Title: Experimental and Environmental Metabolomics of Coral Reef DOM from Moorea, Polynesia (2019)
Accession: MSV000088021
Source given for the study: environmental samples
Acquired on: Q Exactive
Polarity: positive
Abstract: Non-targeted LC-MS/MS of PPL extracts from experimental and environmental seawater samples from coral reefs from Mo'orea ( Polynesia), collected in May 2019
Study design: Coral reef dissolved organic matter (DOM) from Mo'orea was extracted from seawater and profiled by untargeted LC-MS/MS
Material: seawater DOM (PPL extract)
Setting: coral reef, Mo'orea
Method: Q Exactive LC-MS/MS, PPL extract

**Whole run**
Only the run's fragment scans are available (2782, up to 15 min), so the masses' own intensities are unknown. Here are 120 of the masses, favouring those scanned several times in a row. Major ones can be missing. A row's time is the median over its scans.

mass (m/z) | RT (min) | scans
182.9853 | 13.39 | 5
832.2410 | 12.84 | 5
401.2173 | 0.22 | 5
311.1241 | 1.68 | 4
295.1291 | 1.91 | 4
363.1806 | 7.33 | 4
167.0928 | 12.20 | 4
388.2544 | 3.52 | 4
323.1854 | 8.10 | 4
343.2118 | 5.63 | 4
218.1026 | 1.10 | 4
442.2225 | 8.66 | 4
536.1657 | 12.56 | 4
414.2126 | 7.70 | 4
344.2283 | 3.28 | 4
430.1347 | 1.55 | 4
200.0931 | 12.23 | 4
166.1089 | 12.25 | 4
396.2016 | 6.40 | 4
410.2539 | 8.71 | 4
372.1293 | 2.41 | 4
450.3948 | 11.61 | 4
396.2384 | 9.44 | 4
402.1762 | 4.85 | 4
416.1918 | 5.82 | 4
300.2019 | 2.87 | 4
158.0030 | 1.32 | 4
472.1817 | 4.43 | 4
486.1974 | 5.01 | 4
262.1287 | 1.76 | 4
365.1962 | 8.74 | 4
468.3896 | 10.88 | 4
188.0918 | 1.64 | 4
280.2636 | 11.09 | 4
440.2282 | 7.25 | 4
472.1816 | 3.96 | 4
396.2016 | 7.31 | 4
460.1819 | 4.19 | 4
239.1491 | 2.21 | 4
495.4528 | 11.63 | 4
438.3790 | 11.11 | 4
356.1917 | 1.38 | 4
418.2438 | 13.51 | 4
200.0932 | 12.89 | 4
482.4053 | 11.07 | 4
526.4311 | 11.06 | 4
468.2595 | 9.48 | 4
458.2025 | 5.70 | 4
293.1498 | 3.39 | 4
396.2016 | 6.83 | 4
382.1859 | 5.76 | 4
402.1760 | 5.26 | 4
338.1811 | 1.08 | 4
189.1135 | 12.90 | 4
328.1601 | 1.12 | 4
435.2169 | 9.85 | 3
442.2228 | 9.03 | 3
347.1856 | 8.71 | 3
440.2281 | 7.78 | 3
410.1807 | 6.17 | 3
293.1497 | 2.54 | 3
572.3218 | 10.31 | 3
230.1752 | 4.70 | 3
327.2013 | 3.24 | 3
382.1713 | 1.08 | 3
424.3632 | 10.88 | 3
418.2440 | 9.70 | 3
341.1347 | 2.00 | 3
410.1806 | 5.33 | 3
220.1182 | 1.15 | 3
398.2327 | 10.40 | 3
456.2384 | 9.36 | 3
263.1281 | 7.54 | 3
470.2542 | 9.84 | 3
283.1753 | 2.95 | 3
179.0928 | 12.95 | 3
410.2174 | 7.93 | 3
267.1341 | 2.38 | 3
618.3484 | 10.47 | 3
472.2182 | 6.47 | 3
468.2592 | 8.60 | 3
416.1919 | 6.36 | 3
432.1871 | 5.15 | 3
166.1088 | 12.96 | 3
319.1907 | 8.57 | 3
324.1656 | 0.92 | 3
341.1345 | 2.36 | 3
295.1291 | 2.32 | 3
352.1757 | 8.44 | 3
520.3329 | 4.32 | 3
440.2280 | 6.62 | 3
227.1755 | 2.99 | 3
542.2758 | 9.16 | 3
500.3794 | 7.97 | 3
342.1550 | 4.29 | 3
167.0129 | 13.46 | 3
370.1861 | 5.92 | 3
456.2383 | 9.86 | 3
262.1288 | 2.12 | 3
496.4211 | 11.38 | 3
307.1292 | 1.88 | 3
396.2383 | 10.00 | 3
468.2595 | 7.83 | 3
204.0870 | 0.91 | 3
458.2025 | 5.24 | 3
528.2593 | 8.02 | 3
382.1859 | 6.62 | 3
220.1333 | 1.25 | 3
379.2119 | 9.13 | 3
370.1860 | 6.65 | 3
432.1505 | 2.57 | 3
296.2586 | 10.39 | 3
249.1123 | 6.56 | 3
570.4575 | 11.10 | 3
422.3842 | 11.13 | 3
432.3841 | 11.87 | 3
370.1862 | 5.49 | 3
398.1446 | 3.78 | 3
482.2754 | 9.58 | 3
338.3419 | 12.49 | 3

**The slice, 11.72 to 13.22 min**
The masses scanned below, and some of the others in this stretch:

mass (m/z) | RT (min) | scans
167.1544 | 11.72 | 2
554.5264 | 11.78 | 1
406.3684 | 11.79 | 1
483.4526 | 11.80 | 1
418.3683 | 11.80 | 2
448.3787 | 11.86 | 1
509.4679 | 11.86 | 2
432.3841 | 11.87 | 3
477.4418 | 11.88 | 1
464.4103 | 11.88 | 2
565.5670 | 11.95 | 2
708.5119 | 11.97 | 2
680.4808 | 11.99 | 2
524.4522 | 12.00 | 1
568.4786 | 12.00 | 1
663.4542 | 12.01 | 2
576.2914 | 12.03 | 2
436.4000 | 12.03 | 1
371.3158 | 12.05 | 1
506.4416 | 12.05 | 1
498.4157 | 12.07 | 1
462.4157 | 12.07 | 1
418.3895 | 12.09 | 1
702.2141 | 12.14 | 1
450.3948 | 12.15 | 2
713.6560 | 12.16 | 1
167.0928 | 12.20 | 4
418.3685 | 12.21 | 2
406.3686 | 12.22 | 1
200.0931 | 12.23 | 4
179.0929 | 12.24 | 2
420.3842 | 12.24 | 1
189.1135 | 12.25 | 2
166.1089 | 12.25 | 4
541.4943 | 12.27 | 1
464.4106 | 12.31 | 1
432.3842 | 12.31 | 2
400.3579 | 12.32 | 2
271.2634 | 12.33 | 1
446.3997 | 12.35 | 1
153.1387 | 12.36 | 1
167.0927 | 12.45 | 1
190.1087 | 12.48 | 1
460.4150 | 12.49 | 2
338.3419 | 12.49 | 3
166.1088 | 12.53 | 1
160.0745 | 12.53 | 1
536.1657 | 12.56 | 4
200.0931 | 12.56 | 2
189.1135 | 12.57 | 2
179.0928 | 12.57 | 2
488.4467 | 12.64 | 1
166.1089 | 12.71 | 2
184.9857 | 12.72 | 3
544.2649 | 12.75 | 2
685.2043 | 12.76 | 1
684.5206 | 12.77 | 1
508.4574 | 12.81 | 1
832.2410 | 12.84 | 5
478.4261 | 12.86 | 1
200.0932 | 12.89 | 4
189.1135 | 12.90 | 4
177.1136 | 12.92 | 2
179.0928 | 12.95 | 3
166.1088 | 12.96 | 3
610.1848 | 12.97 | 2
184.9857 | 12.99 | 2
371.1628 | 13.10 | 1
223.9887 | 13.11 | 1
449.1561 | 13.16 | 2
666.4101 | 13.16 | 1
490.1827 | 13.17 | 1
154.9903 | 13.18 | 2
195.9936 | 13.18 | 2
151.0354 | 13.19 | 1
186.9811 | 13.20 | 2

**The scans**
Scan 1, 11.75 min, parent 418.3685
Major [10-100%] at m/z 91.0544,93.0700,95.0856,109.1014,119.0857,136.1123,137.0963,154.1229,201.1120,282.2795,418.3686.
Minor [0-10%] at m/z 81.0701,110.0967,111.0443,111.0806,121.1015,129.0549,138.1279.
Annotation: Ion formula probably C27H48NO2+. Confidence 0.60.
Peak formulas, by exact mass:
- 418.3686 = precursor
- 282.2795 = C18H36NO+
- 154.1229 = C9H16NO+
- 138.1279 = C9H16N+
- 137.0963 = C9H13O+
- 136.1123 = C9H14N+
- 121.1015 = C9H13+
- 119.0857 = C9H11+
- 111.0806 = C7H11O+
- 111.0443 = C6H7O2+
- 110.0967 = C7H12N+
- 109.1014 = C8H13+
- 95.0856 = C7H11+
- 93.0700 = C7H9+
- 91.0544 = C7H7+
- 81.0701 = C6H9+

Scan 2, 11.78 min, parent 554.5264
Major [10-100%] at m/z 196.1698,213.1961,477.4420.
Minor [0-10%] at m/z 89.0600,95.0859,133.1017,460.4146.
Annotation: Formula candidates: C33H68N3O3+, score 0.13.

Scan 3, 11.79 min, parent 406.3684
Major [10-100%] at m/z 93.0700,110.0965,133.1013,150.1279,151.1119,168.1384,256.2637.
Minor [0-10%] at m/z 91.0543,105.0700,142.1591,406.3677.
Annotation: The ion is C26H48NO2+. Confidence 0.96.
Peak formulas, by exact mass:
- 406.3677 = precursor
- 256.2637 = C16H34NO+
- 168.1384 = C10H18NO+
- 151.1119 = C10H15O+
- 150.1279 = C10H16N+
- 133.1013 = C10H13+
- 110.0965 = C7H12N+
- 105.0700 = C8H9+
- 93.0700 = C7H9+
- 91.0543 = C7H7+

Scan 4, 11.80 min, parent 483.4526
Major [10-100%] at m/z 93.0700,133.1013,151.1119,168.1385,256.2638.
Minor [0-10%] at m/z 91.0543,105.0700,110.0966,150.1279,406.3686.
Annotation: Ion formula probably C29H59N2O3+. Another ion of the same compound would help confirm this. Confidence 0.88.
Peak formulas, by exact mass:
- 406.3686 = C26H48NO2+
- 256.2638 = C16H34NO+
- 168.1385 = C10H18NO+
- 151.1119 = C10H15O+
- 150.1279 = C10H16N+
- 133.1013 = C10H13+
- 110.0966 = C7H12N+
- 105.0700 = C8H9+
- 93.0700 = C7H9+
- 91.0543 = C7H7+

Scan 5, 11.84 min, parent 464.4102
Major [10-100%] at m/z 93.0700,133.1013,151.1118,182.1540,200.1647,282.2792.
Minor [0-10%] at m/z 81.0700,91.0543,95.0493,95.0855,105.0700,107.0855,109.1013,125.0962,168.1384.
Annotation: Likely formula C29H53NO3 ([M+H]+, ion C29H54NO3+). Confidence 0.86.
Peak formulas, by exact mass:
- 282.2792 = C18H36NO+
- 200.1647 = C11H22NO2+
- 182.1540 = C11H20NO+
- 168.1384 = C10H18NO+
- 151.1118 = C10H15O+
- 133.1013 = C10H13+
- 125.0962 = C8H13O+
- 105.0700 = C8H9+
- 93.0700 = C7H9+
- 91.0543 = C7H7+
- 81.0700 = C6H9+

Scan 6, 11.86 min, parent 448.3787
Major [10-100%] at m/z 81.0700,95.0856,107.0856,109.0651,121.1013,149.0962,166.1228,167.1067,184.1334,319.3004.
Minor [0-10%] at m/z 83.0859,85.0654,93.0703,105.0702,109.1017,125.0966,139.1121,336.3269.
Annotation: Ion formula probably C28H50NO3+. Confidence 0.82.
Peak formulas, by exact mass:
- 336.3269 = C22H42NO+
- 319.3004 = C22H39O+
- 184.1334 = C10H18NO2+
- 167.1067 = C10H15O2+
- 166.1228 = C10H16NO+
- 149.0962 = C10H13O+
- 139.1121 = C9H15O+
- 125.0966 = C8H13O+
- 121.1013 = C9H13+
- 109.1017 = C8H13+
- 109.0651 = C7H9O+
- 107.0856 = C8H11+
- 105.0702 = C8H9+
- 95.0856 = C7H11+
- 93.0703 = C7H9+
- 85.0654 = C5H9O+
- 83.0859 = C6H11+
- 81.0700 = C6H9+

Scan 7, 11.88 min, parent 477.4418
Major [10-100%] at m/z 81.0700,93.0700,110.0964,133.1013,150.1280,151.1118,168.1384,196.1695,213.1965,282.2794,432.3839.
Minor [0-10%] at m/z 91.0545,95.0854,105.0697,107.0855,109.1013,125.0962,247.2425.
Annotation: The ion is C30H57N2O2+. Confidence 0.96.
Peak formulas, by exact mass:
- 432.3839 = C28H50NO2+ (C2H7N lost)
- 282.2794 = C18H36NO+
- 247.2425 = C18H31+
- 213.1965 = C12H25N2O+
- 196.1695 = C12H22NO+
- 168.1384 = C10H18NO+
- 151.1118 = C10H15O+
- 150.1280 = C10H16N+
- 133.1013 = C10H13+
- 125.0962 = C8H13O+
- 110.0964 = C7H12N+
- 109.1013 = C8H13+
- 107.0855 = C8H11+
- 105.0697 = C8H9+
- 95.0854 = C7H11+
- 93.0700 = C7H9+
- 91.0545 = C7H7+
- 81.0700 = C6H9+

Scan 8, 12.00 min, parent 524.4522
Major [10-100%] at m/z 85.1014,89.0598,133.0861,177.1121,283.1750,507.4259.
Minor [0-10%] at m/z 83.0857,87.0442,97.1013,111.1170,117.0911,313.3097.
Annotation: Tentatively CCCCCCCCCCCCCCCCOCCOCCOCCOCCOCCOCCO or a related isomer (C28H58O7, [M+NH4]+). Confidence 0.57. Likely class: Organooxygen compounds.
Peak formulas, by exact mass:
- 507.4259 = C28H59O7+ (NH3 lost)
- 283.1750 = C12H27O7+
- 111.1170 = C8H15+
- 97.1013 = C7H13+
- 85.1014 = C6H13+
- 83.0857 = C6H11+

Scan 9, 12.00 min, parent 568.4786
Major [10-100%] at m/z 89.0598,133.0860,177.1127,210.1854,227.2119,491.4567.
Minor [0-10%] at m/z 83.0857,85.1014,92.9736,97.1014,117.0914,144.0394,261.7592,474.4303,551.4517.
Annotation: The ion is C30H66NO8+. Confidence 1.00.
Peak formulas, by exact mass:
- 551.4517 = C30H63O8+ (NH3 lost)
- 210.1854 = C13H24NO+
- 97.1014 = C7H13+
- 85.1014 = C6H13+
- 83.0857 = C6H11+

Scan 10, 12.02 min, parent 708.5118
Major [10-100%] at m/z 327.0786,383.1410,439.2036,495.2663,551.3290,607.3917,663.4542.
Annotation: Mass differences fit C2H7N to 663.4542. Formula candidates: C44H71NO4P+, score 0.15.

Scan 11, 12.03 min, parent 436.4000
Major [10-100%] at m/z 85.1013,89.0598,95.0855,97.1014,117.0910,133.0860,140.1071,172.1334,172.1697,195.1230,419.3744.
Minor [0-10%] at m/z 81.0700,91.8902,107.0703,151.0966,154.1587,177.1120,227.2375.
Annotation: The ion is C24H54NO5+. Confidence 1.00.
Peak formulas, by exact mass:
- 419.3744 = C24H51O5+ (NH3 lost)
- 227.2375 = C15H31O+
- 195.1230 = C8H19O5+
- 172.1697 = C10H22NO+
- 172.1334 = C9H18NO2+
- 154.1587 = C10H20N+
- 151.0966 = C6H15O4+
- 117.0910 = C6H13O2+
- 107.0703 = C4H11O3+
- 97.1014 = C7H13+
- 95.0855 = C7H11+
- 85.1013 = C6H13+
- 81.0700 = C6H9+

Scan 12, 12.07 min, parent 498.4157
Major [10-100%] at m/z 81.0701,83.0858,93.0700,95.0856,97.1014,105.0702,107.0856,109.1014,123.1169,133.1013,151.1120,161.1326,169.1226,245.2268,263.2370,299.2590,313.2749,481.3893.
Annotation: Likely formula C29H52O5 ([M+NH4]+, ion C29H56NO5+). Confidence 0.99.
Peak formulas, by exact mass:
- 481.3893 = C29H53O5+ (NH3 lost)
- 313.2749 = C19H37O3+
- 299.2590 = C18H35O3+
- 263.2370 = C18H31O+
- 245.2268 = C18H29+
- 169.1226 = C10H17O2+
- 161.1326 = C12H17+
- 151.1120 = C10H15O+
- 133.1013 = C10H13+
- 123.1169 = C9H15+
- 109.1014 = C8H13+
- 107.0856 = C8H11+
- 105.0702 = C8H9+
- 97.1014 = C7H13+
- 95.0856 = C7H11+
- 93.0700 = C7H9+
- 83.0858 = C6H11+
- 81.0701 = C6H9+

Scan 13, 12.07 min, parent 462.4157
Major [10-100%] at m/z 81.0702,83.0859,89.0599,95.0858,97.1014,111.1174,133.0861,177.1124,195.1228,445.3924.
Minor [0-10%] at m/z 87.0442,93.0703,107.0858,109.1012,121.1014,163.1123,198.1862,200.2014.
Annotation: Tentatively 2-[2-[2-(2-octadec-9-enoxyethoxy)ethoxy]ethoxy]ethanol, CCCCCCCCC=CCCCCCCCCOCCOCCOCCOCCO or a related isomer (C26H52O5, [M+NH4]+). Confidence 0.61. Likely class: Organooxygen compounds.
Peak formulas, by exact mass:
- 200.2014 = C12H26NO+
- 198.1862 = C12H24NO+
- 195.1228 = C8H19O5+
- 163.1123 = C11H15O+
- 121.1014 = C9H13+
- 111.1174 = C8H15+
- 109.1012 = C8H13+
- 107.0858 = C8H11+
- 97.1014 = C7H13+
- 95.0858 = C7H11+
- 93.0703 = C7H9+
- 87.0442 = C4H7O2+
- 83.0859 = C6H11+
- 81.0702 = C6H9+

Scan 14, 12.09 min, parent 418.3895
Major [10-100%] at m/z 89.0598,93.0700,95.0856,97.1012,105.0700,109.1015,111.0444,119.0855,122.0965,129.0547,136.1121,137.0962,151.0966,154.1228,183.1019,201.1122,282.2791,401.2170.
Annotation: The ion is C24H52NO4+. Confidence 0.91.
Peak formulas, by exact mass:
- 154.1228 = C9H16NO+
- 151.0966 = C6H15O4+
- 137.0962 = C9H13O+
- 129.0547 = C6H9O3+
- 119.0855 = C9H11+
- 111.0444 = C6H7O2+
- 109.1015 = C8H13+
- 105.0700 = C8H9+
- 97.1012 = C7H13+
- 95.0856 = C7H11+
- 93.0700 = C7H9+

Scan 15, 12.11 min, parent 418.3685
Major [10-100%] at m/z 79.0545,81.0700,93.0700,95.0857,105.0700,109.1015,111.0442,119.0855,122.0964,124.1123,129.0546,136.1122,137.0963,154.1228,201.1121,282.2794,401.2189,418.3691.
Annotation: The ion is C27H48NO2+. Confidence 0.92.
Peak formulas, by exact mass:
- 418.3691 = precursor
- 282.2794 = C18H36NO+
- 154.1228 = C9H16NO+
- 137.0963 = C9H13O+
- 136.1122 = C9H14N+
- 124.1123 = C8H14N+
- 122.0964 = C8H12N+
- 119.0855 = C9H11+
- 111.0442 = C6H7O2+
- 109.1015 = C8H13+
- 105.0700 = C8H9+
- 95.0857 = C7H11+
- 93.0700 = C7H9+
- 81.0700 = C6H9+
- 79.0545 = C6H7+

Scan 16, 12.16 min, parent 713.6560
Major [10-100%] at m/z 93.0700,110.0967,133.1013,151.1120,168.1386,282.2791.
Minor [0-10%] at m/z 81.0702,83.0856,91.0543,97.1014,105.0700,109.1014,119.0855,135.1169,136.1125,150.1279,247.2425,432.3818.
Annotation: Formula candidates: C46H85N2O3+, score 0.63. Top candidate: [M+H]+ of C46H84N2O3. If C46H85N2O3+: fragment formulas: 282.2791 C18H36NO+, 247.2425 C18H31+, 168.1386 C10H18NO+, 151.1120 C10H15O+, 150.1279 C10H16N+, 136.1125 C9H14N+, 135.1169 C10H15+, 133.1013 C10H13+, 119.0855 C9H11+, 110.0967 C7H12N+, 109.1014 C8H13+, 105.0700 C8H9+, 97.1014 C7H13+, 93.0700 C7H9+, 91.0543 C7H7+, 81.0702 C6H9+.

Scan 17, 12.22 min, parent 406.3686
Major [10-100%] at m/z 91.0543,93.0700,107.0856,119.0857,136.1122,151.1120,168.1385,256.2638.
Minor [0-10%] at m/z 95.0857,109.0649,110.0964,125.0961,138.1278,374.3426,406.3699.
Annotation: The ion is C26H48NO2+. Confidence 0.98.
Peak formulas, by exact mass:
- 406.3699 = precursor
- 374.3426 = C25H44NO+ (CH4O lost)
- 256.2638 = C16H34NO+
- 168.1385 = C10H18NO+
- 151.1120 = C10H15O+
- 138.1278 = C9H16N+
- 136.1122 = C9H14N+
- 125.0961 = C8H13O+
- 119.0857 = C9H11+
- 107.0856 = C8H11+
- 95.0857 = C7H11+
- 93.0700 = C7H9+
- 91.0543 = C7H7+

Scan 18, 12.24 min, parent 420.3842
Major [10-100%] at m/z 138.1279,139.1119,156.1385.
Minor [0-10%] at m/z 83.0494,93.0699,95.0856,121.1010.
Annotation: The ion is C27H50NO2+. Confidence 0.97.
Peak formulas, by exact mass:
- 156.1385 = C9H18NO+
- 139.1119 = C9H15O+
- 138.1279 = C9H16N+
- 95.0856 = C7H11+
- 93.0699 = C7H9+

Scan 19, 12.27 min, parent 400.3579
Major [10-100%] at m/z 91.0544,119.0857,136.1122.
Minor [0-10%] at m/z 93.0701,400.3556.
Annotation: The ion is C27H46NO+. Confidence 1.00.
Peak formulas, by exact mass:
- 400.3556 = precursor
- 136.1122 = C9H14N+
- 119.0857 = C9H11+
- 93.0701 = C7H9+
- 91.0544 = C7H7+

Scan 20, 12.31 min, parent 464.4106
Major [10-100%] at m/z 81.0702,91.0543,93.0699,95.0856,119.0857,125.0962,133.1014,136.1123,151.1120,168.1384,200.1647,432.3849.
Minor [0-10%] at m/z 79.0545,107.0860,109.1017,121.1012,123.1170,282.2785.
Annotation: Likely formula C29H53NO3 ([M+H]+, ion C29H54NO3+). Confidence 0.91.
Peak formulas, by exact mass:
- 432.3849 = C28H50NO2+ (CH4O lost)
- 282.2785 = C18H36NO+
- 200.1647 = C11H22NO2+
- 168.1384 = C10H18NO+
- 151.1120 = C10H15O+
- 136.1123 = C9H14N+
- 133.1014 = C10H13+
- 125.0962 = C8H13O+
- 123.1170 = C9H15+
- 121.1012 = C9H13+
- 119.0857 = C9H11+
- 109.1017 = C8H13+
- 107.0860 = C8H11+
- 95.0856 = C7H11+
- 93.0699 = C7H9+
- 91.0543 = C7H7+
- 81.0702 = C6H9+
- 79.0545 = C6H7+

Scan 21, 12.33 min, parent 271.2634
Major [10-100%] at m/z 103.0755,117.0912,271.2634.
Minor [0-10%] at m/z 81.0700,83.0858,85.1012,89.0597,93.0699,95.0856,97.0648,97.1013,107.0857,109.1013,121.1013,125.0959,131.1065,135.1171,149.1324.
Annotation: Likely formula C17H34O2 ([M+H]+, ion C17H35O2+). Confidence 0.99.
Peak formulas, by exact mass:
- 271.2634 = precursor
- 149.1324 = C11H17+
- 135.1171 = C10H15+
- 131.1065 = C7H15O2+
- 125.0959 = C8H13O+
- 121.1013 = C9H13+
- 117.0912 = C6H13O2+
- 109.1013 = C8H13+
- 107.0857 = C8H11+
- 103.0755 = C5H11O2+
- 97.1013 = C7H13+
- 97.0648 = C6H9O+
- 95.0856 = C7H11+
- 93.0699 = C7H9+
- 85.1012 = C6H13+
- 83.0858 = C6H11+
- 81.0700 = C6H9+

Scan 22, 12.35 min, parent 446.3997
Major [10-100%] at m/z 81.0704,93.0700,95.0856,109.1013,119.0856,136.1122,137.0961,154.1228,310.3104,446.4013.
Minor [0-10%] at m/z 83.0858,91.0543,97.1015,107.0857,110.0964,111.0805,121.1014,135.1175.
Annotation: The ion is C29H52NO2+. Confidence 0.95.
Peak formulas, by exact mass:
- 446.4013 = precursor
- 310.3104 = C20H40NO+
- 154.1228 = C9H16NO+
- 137.0961 = C9H13O+
- 136.1122 = C9H14N+
- 135.1175 = C10H15+
- 121.1014 = C9H13+
- 119.0856 = C9H11+
- 111.0805 = C7H11O+
- 110.0964 = C7H12N+
- 109.1013 = C8H13+
- 107.0857 = C8H11+
- 97.1015 = C7H13+
- 95.0856 = C7H11+
- 93.0700 = C7H9+
- 91.0543 = C7H7+
- 83.0858 = C6H11+
- 81.0704 = C6H9+

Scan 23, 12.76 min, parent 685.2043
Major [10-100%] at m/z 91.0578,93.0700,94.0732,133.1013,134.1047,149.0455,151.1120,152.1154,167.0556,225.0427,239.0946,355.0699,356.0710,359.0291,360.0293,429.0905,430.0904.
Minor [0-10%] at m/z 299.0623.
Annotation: By mass alone: 151.1120 C10H15O+, 149.0455 C6H5N4O+, 133.1013 C10H13+, 93.0700 C7H9+.

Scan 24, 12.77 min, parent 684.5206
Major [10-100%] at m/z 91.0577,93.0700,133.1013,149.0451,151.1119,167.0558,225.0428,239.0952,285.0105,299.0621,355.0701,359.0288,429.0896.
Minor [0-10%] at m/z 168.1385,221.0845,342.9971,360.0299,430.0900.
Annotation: Ion formula probably C42H70NO6+. Confidence 0.56.
Peak formulas, by exact mass:
- 239.0952 = C15H13NO2+•
- 225.0428 = C13H7NO3+•
- 168.1385 = C10H18NO+
- 167.0558 = C5H11O6+
- 151.1119 = C10H15O+
- 149.0451 = C5H9O5+
- 133.1013 = C10H13+
- 93.0700 = C7H9+

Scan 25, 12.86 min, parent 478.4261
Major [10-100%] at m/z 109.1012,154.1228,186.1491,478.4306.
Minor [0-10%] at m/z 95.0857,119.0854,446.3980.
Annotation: Likely formula C30H55NO3 ([M+H]+, ion C30H56NO3+). Confidence 0.88.
Chance of each structure for C30H55NO3 [M+H]+:
- CCCCCCCCC=CCCCCCCCCCC(=O)NCC1(CC(=O)OC)CCCCC1 (in silico): 14%
- none of these: 86%
Peak formulas, by exact mass:
- 478.4306 = precursor
- 186.1491 = C10H20NO2+
- 154.1228 = C9H16NO+
- 109.1012 = C8H13+
- 95.0857 = C7H11+

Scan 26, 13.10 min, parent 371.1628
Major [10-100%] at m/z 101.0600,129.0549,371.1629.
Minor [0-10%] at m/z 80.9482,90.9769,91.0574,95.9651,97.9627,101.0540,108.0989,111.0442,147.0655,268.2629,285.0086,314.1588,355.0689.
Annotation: Reads as siloxane background ion. A better scan would help confirm this. Confidence 0.93.

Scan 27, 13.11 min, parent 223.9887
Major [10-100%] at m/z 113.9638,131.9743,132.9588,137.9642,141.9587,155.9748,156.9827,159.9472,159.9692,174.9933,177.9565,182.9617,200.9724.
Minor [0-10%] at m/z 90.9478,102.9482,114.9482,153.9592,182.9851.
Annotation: Reads as inorganic or metal-containing ion. Confidence 0.80.

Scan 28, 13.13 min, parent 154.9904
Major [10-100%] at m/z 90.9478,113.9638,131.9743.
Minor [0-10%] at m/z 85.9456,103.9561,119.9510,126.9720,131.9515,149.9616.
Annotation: Reads as inorganic or metal-containing ion. Confidence 0.80.

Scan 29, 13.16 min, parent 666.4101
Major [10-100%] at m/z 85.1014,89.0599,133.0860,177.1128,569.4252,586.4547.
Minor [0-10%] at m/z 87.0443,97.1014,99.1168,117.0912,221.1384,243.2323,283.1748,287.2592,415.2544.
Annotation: Likely formula C29H60O13S ([M+NH4]+, ion C29H64NO13S+). Confidence 0.80. Likely class: Organic sulfuric acids and derivatives.
Chance of each structure for C29H60O13S [M+NH4]+:
- CCCCCCCCCCCOCCOCCOCCOCCOCCOCCOCCOCCOCCOS(=O)(=O)O (in silico): 15%
- none of these: 85%
Peak formulas, by exact mass:
- 569.4252 = C29H61O10+ (H3NO3S lost)
- 415.2544 = C18H39O10+
- 287.2592 = C17H35O3+
- 243.2323 = C15H31O2+
- 221.1384 = C10H21O5+
- 177.1128 = C8H17O4+
- 133.0860 = C6H13O3+
- 117.0912 = C6H13O2+
- 99.1168 = C7H15+
- 97.1014 = C7H13+
- 89.0599 = C4H9O2+
- 87.0443 = C4H7O2+
- 85.1014 = C6H13+

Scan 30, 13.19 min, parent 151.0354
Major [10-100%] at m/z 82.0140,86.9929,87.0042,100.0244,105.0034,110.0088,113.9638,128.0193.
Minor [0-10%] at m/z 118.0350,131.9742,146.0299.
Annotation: Likely magnesium adduct ion: MgC5H7N2O2+. Confidence 0.79.

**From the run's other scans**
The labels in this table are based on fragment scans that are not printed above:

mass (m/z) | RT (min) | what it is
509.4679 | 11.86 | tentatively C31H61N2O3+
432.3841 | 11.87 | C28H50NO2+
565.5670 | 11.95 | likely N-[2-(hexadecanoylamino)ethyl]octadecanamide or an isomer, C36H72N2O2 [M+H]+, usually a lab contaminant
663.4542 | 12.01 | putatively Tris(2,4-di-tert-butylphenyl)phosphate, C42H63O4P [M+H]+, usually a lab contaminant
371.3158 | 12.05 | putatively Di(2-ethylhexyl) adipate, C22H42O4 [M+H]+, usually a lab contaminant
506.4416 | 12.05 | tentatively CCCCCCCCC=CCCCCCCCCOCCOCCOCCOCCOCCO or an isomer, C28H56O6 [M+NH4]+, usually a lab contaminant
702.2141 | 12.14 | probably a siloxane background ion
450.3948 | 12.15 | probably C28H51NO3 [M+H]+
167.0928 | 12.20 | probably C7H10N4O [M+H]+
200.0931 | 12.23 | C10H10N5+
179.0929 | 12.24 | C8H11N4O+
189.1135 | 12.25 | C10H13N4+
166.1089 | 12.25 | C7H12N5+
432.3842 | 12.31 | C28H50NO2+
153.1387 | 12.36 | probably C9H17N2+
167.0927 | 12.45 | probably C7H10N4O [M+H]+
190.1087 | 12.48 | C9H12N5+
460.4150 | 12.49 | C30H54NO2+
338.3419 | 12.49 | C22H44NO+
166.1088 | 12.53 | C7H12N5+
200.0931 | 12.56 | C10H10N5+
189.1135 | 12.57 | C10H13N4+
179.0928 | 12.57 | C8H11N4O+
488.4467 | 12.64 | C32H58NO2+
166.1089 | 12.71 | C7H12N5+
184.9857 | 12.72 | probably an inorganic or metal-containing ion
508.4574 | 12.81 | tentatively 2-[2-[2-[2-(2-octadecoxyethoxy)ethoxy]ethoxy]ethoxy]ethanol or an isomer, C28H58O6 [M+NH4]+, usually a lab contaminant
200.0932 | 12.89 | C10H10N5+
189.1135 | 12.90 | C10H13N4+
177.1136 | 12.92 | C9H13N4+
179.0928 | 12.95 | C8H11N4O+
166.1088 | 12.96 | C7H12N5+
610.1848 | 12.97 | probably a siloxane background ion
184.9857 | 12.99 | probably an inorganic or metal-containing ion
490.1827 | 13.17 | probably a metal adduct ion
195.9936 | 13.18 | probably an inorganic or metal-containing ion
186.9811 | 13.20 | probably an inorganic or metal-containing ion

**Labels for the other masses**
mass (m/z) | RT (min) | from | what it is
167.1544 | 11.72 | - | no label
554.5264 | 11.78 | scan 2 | no label
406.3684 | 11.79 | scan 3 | C26H48NO2+
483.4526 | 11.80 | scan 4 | tentatively C29H59N2O3+
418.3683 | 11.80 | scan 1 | tentatively C27H48NO2+
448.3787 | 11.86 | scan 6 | tentatively C28H50NO3+
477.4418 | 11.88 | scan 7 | C30H57N2O2+
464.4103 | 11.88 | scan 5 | probably C29H53NO3 [M+H]+
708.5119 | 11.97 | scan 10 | no label
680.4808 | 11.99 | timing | probably [M+NH4]+ of the molecule that gives 663.4542 (putatively Tris(2,4-di-tert-butylphenyl)phosphate), usually a lab contaminant
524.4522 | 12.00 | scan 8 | tentatively CCCCCCCCCCCCCCCCOCCOCCOCCOCCOCCOCCO or an isomer, C28H58O7 [M+NH4]+, usually a lab contaminant
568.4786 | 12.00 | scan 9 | C30H66NO8+
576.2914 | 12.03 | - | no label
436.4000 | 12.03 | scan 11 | C24H54NO5+
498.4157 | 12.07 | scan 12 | probably C29H52O5 [M+NH4]+
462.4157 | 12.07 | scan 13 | tentatively 2-[2-[2-(2-octadec-9-enoxyethoxy)ethoxy]ethoxy]ethanol or an isomer, C26H52O5 [M+NH4]+, usually a lab contaminant
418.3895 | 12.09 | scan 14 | C24H52NO4+
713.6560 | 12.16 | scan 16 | no label
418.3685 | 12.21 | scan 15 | C27H48NO2+
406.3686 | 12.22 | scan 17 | C26H48NO2+
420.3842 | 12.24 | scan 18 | C27H50NO2+
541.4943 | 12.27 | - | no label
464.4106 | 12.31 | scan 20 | probably C29H53NO3 [M+H]+
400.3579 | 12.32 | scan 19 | C27H46NO+
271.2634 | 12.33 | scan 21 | probably C17H34O2 [M+H]+
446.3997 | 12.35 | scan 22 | C29H52NO2+
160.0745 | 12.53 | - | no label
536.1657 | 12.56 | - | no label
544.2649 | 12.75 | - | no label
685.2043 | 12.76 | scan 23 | no label
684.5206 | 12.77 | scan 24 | tentatively C42H70NO6+
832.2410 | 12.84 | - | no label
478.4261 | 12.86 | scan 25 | probably C30H55NO3 [M+H]+
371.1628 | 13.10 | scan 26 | probably a siloxane background ion
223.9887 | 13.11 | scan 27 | probably an inorganic or metal-containing ion
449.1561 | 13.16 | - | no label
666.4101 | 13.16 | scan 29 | probably C29H60O13S [M+NH4]+
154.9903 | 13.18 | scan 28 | probably an inorganic or metal-containing ion
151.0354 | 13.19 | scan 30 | probably a magnesium adduct ion

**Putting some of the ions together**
- At 12.01 min, 2 masses probably come from one molecule, putatively Tris(2,4-di-tert-butylphenyl)phosphate (C42H63O4P), usually a lab contaminant: 663.4542 [M+H]+ and 680.4808 [M+NH4]+.